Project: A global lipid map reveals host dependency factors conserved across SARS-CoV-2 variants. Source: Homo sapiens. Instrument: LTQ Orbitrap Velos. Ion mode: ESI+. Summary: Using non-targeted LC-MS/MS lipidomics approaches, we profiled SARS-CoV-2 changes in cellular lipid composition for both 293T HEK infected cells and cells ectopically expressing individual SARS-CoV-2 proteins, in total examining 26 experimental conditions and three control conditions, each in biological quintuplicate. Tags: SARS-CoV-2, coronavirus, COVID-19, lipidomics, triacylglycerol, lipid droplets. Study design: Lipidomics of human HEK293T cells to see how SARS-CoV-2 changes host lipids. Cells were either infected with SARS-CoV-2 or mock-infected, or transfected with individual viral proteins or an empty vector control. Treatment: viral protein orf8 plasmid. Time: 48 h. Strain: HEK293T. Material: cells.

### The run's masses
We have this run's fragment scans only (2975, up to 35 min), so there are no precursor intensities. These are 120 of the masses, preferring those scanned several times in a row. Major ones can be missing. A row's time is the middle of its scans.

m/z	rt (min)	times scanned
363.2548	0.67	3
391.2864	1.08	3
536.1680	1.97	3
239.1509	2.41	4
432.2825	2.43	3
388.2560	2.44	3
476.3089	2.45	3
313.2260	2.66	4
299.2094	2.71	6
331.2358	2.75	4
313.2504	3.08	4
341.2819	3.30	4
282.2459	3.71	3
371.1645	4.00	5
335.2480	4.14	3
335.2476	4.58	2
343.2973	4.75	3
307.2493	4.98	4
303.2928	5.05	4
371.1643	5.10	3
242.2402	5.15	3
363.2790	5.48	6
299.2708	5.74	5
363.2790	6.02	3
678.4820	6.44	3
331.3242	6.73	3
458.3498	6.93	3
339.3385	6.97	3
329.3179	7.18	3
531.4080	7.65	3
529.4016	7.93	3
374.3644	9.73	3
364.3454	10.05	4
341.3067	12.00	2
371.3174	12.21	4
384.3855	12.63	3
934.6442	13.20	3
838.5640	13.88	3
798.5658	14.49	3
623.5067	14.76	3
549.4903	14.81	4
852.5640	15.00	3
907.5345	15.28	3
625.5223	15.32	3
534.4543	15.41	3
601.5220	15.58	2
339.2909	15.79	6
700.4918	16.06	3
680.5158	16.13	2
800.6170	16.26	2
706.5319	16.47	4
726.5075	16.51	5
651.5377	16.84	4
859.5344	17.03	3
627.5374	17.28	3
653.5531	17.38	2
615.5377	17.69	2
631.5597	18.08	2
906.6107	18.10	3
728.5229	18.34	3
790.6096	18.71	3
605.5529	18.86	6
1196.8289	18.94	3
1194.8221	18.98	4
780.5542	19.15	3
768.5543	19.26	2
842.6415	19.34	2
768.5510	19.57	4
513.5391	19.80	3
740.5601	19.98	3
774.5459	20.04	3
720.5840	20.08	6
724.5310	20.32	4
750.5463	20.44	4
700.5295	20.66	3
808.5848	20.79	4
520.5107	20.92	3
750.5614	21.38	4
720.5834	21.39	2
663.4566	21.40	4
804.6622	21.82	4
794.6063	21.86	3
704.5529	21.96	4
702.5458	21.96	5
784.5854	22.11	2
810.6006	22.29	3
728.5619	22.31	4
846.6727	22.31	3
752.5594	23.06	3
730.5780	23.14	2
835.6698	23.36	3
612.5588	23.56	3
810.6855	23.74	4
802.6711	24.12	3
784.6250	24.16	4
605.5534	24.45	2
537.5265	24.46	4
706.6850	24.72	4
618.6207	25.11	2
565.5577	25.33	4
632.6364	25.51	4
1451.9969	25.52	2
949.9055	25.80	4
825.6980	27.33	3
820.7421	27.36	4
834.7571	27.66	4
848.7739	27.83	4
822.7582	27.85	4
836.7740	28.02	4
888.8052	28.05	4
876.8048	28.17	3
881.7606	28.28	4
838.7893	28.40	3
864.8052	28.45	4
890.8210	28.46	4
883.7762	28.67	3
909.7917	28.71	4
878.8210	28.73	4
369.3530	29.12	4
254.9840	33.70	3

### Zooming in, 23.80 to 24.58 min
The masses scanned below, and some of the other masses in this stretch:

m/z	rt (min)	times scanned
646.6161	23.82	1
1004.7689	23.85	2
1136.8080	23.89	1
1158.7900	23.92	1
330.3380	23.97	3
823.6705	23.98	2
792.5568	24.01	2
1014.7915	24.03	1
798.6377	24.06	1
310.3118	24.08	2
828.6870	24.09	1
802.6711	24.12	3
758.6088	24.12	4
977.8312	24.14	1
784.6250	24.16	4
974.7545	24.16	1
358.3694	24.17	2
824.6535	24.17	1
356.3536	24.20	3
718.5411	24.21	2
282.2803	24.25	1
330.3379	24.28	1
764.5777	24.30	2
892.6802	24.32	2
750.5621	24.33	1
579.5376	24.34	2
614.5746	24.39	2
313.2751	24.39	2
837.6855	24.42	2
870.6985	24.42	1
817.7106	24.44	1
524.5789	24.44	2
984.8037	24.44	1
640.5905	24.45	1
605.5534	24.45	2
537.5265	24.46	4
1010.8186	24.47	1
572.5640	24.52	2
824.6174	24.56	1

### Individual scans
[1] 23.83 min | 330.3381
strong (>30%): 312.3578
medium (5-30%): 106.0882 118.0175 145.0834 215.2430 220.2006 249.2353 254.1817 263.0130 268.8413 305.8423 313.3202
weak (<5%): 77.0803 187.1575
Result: Tentative composition C20H44NO2+. Some main peaks are unassigned, so the spectrum may be mixed.

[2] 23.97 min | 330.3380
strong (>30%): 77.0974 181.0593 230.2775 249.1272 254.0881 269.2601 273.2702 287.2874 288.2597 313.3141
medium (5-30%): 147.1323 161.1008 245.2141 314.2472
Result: Composition C20H44NO2+; not identified further. Some main peaks are unassigned, so the spectrum may be mixed.

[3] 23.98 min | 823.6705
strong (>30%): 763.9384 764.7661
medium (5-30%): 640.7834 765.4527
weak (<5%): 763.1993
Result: Composition C46H93N2NaO6P+; not identified further. A better scan would help confirm this. Some main peaks are unassigned, so the spectrum may be mixed.

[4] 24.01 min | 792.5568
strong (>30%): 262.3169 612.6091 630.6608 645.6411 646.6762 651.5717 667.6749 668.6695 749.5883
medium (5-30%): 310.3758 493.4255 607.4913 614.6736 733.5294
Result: C45H79NO8P+; most likely C45H78NO8P as [M+H]+. No structure assigned. Some main peaks are unassigned, so the spectrum may be mixed.

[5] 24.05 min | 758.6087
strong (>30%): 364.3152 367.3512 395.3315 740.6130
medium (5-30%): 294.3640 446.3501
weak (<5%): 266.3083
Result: Probably PE 38:0, C43H86NO8P, as [M+H-H2O]+.

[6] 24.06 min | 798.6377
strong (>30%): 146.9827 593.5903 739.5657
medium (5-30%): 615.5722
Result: Probably PC O-36:0, C44H90NO7P, as [M+Na]+.
Annotated peaks: 739.5657 C41H81NaO7P+ (C3H9N lost); 593.5903 C39H77O3+; 146.9827 C2H5NaO4P+

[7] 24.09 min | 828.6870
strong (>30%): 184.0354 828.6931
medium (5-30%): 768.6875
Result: Tentative composition C48H95NO7P+. A better scan would help confirm this.

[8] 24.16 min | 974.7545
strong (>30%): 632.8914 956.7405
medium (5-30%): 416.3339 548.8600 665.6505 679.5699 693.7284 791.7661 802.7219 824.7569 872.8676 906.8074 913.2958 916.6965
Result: Tentative composition C54H104NO13+.

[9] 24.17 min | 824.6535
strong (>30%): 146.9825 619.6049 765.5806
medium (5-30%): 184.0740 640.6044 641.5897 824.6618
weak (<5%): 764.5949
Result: Tentative composition C46H92NNaO7P+.
Annotated peaks: 824.6618 C46H92NNaO7P+ precursor; 765.5806 C43H83NaO7P+ (C3H9N lost); 764.5949 C43H84NNaO6P+ (C3H8O lost); 641.5897 C43H77O3+; 146.9825 C2H5NaO4P+

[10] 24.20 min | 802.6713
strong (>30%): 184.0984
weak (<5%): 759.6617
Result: C46H93NO7P+; most likely C46H92NO7P as [M+H]+. No structure assigned. A better scan would help confirm this.
Annotated peaks: 184.0984 C9H14NO3+

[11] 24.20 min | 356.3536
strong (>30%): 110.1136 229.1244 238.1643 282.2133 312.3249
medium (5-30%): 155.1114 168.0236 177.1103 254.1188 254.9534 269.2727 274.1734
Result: Tentative composition C22H46NO2+. Some main peaks are unassigned, so the spectrum may be mixed.

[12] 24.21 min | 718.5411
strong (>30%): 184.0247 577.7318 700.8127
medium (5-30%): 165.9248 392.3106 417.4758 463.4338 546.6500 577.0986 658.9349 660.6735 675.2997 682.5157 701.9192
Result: Tentative composition C39H77NO8P+.

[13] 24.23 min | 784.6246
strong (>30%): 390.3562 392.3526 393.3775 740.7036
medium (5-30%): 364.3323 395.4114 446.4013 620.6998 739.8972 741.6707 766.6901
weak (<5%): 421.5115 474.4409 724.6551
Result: Tentative composition C45H87NO7P+.

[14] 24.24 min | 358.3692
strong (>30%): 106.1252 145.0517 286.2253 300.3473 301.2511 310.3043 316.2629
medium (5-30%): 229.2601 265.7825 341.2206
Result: Tentative composition C22H48NO2+.

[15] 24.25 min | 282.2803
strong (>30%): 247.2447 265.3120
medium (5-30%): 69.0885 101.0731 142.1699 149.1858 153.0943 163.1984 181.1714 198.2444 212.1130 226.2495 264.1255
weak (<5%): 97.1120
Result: Tentative composition C18H36NO+. Some main peaks are unassigned, so the spectrum may be mixed.

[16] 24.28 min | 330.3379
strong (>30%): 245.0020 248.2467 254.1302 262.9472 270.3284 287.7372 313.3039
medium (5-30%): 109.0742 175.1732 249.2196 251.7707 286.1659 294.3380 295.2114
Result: Tentative composition C20H44NO2+. Some main peaks are unassigned, so the spectrum may be mixed.

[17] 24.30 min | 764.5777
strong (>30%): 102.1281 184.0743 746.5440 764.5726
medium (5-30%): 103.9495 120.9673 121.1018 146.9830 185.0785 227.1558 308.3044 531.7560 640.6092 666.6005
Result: Low-mass fragments fit 121.1018 C9H13+, 102.1281 C6H16N+. No formula scored well. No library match.

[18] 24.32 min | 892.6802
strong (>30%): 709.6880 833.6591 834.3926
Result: Composition C50H96NNaO8P+; not identified further. A better scan would help confirm this.

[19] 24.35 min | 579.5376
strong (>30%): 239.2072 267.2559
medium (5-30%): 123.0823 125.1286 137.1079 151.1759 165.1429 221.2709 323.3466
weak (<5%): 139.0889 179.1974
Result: Composition C37H71O4+; not identified further. A better scan would help confirm this. Some main peaks are unassigned, so the spectrum may be mixed.

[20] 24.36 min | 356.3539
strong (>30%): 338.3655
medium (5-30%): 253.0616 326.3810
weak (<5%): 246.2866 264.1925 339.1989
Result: Composition C22H46NO2+; not identified further. Some main peaks are unassigned, so the spectrum may be mixed.

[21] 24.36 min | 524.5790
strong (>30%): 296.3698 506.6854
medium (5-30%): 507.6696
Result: Tentative composition C35H74NO+. A better scan would help confirm this.

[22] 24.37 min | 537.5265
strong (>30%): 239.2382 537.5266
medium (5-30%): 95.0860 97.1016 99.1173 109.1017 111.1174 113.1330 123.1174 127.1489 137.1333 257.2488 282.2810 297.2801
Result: Candidate ion formulas, none certain: C35H69O3+ 0.88. If right, neutral C35H68O3, [M+H]+. Assuming C35H69O3+: assigned ions: 297.2801 C19H37O2+, 257.2488 C16H33O2+, 239.2382 C16H31O+, 137.1333 C10H17+, 127.1489 C9H19+, 123.1174 C9H15+, 113.1330 C8H17+, 111.1174 C8H15+, 109.1017 C8H13+, 99.1173 C7H15+, 97.1016 C7H13+, 95.0860 C7H11+. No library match.

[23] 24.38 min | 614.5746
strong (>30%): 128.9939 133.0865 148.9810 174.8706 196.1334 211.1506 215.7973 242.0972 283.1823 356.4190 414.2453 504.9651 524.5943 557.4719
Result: Tentative composition C37H76NO5+. A better scan would help confirm this.

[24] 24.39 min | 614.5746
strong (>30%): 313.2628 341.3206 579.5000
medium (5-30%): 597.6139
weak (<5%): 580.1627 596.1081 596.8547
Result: Tentative composition C37H76NO5+. A better scan would help confirm this. Some main peaks are unassigned, so the spectrum may be mixed.

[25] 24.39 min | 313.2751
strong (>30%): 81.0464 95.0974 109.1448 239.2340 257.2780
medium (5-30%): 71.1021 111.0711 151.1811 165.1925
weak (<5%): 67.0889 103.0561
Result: Tentative composition C19H37O3+. A better scan would help confirm this. Some main peaks are unassigned, so the spectrum may be mixed.

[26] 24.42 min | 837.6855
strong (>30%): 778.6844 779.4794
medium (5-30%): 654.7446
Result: Tentative composition C47H95N2NaO6P+.
Annotated peaks: 778.6844 C46H94NNaO4P+ (CHNO2 lost)

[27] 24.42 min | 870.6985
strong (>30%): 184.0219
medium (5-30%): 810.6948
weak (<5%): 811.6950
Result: Tentative composition C50H97NO8P+.

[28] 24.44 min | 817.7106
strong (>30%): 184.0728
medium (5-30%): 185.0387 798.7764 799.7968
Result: Tentative composition C47H96N2O6P+. What was isolated is the M+2 isotope of that ion.

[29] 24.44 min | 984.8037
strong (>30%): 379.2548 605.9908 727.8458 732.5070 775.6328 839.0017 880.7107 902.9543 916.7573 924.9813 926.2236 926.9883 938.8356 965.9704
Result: Tentative composition C64H106NO6+.

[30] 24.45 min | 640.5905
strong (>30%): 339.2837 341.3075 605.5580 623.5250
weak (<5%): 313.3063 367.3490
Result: Composition C39H78NO5+; not identified further. A better scan would help confirm this.

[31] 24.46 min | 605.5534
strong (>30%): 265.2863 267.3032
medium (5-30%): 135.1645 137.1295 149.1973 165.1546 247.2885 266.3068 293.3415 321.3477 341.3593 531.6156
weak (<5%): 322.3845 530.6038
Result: Tentative composition C39H73O4+. A better scan would help confirm this.

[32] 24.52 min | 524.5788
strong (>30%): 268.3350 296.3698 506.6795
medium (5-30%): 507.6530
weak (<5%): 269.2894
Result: Tentative composition C35H74NO+. A better scan would help confirm this.

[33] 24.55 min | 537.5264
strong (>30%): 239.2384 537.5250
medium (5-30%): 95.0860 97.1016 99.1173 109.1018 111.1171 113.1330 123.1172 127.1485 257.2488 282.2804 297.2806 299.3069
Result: Low-mass fragments fit 127.1485 C9H19+, 123.1172 C9H15+, 113.1330 C8H17+, 111.1171 C8H15+, 109.1018 C8H13+, 99.1173 C7H15+, 97.1016 C7H13+, 95.0860 C7H11+. No formula scored well. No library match.

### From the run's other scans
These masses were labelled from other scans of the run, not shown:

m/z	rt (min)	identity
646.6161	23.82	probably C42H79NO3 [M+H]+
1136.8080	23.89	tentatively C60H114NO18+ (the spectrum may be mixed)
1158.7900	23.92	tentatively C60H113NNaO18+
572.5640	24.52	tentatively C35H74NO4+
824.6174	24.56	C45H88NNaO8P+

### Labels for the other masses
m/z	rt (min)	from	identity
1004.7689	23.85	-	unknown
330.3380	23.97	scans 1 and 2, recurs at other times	tentatively C20H44NO2+ (the spectrum may be mixed) (perhaps background, or a peak's tail)
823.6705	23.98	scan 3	probably C46H93N2NaO6P+ (the spectrum may be mixed)
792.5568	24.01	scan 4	probably C45H78NO8P [M+H]+ (the spectrum may be mixed)
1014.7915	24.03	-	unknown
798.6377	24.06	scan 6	likely PC O-36:0, C44H90NO7P [M+Na]+
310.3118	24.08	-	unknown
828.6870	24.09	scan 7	tentatively C48H95NO7P+
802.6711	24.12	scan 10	probably C46H92NO7P [M+H]+
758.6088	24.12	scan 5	likely PE 38:0, C43H86NO8P [M+H-H2O]+
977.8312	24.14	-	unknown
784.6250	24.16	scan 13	tentatively C45H87NO7P+
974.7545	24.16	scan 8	tentatively C54H104NO13+
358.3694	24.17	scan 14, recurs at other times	tentatively C22H48NO2+ (perhaps background, or a peak's tail)
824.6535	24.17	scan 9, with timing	probably [M+Na]+ of the molecule that gives 802.6711 (C46H92NO7P)
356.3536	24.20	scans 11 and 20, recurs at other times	tentatively C22H46NO2+ (the spectrum may be mixed) (perhaps background, or a peak's tail)
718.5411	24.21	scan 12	tentatively C39H77NO8P+
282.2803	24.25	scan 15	tentatively C18H36NO+ (the spectrum may be mixed)
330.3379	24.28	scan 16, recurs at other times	tentatively C20H44NO2+ (the spectrum may be mixed) (perhaps background, or a peak's tail)
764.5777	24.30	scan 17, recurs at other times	unknown (perhaps background, or a peak's tail)
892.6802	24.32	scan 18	probably C50H96NNaO8P+
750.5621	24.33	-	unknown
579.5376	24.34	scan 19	probably C37H71O4+ (the spectrum may be mixed)
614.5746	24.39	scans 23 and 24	tentatively C37H76NO5+
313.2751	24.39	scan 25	tentatively C19H37O3+ (the spectrum may be mixed)
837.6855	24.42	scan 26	tentatively C47H95N2NaO6P+
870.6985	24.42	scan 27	tentatively C50H97NO8P+
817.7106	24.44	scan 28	perhaps an isotope peak of C47H96N2O6P+
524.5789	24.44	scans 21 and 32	tentatively C35H74NO+
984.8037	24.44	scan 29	tentatively C64H106NO6+
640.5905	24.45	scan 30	probably C39H78NO5+
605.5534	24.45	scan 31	tentatively C39H73O4+
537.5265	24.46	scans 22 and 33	unknown
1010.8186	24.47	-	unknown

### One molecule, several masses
- At 24.12 min, 2 masses probably come from one molecule, C46H92NO7P: 802.6711 [M+H]+ and 824.6535 [M+Na]+.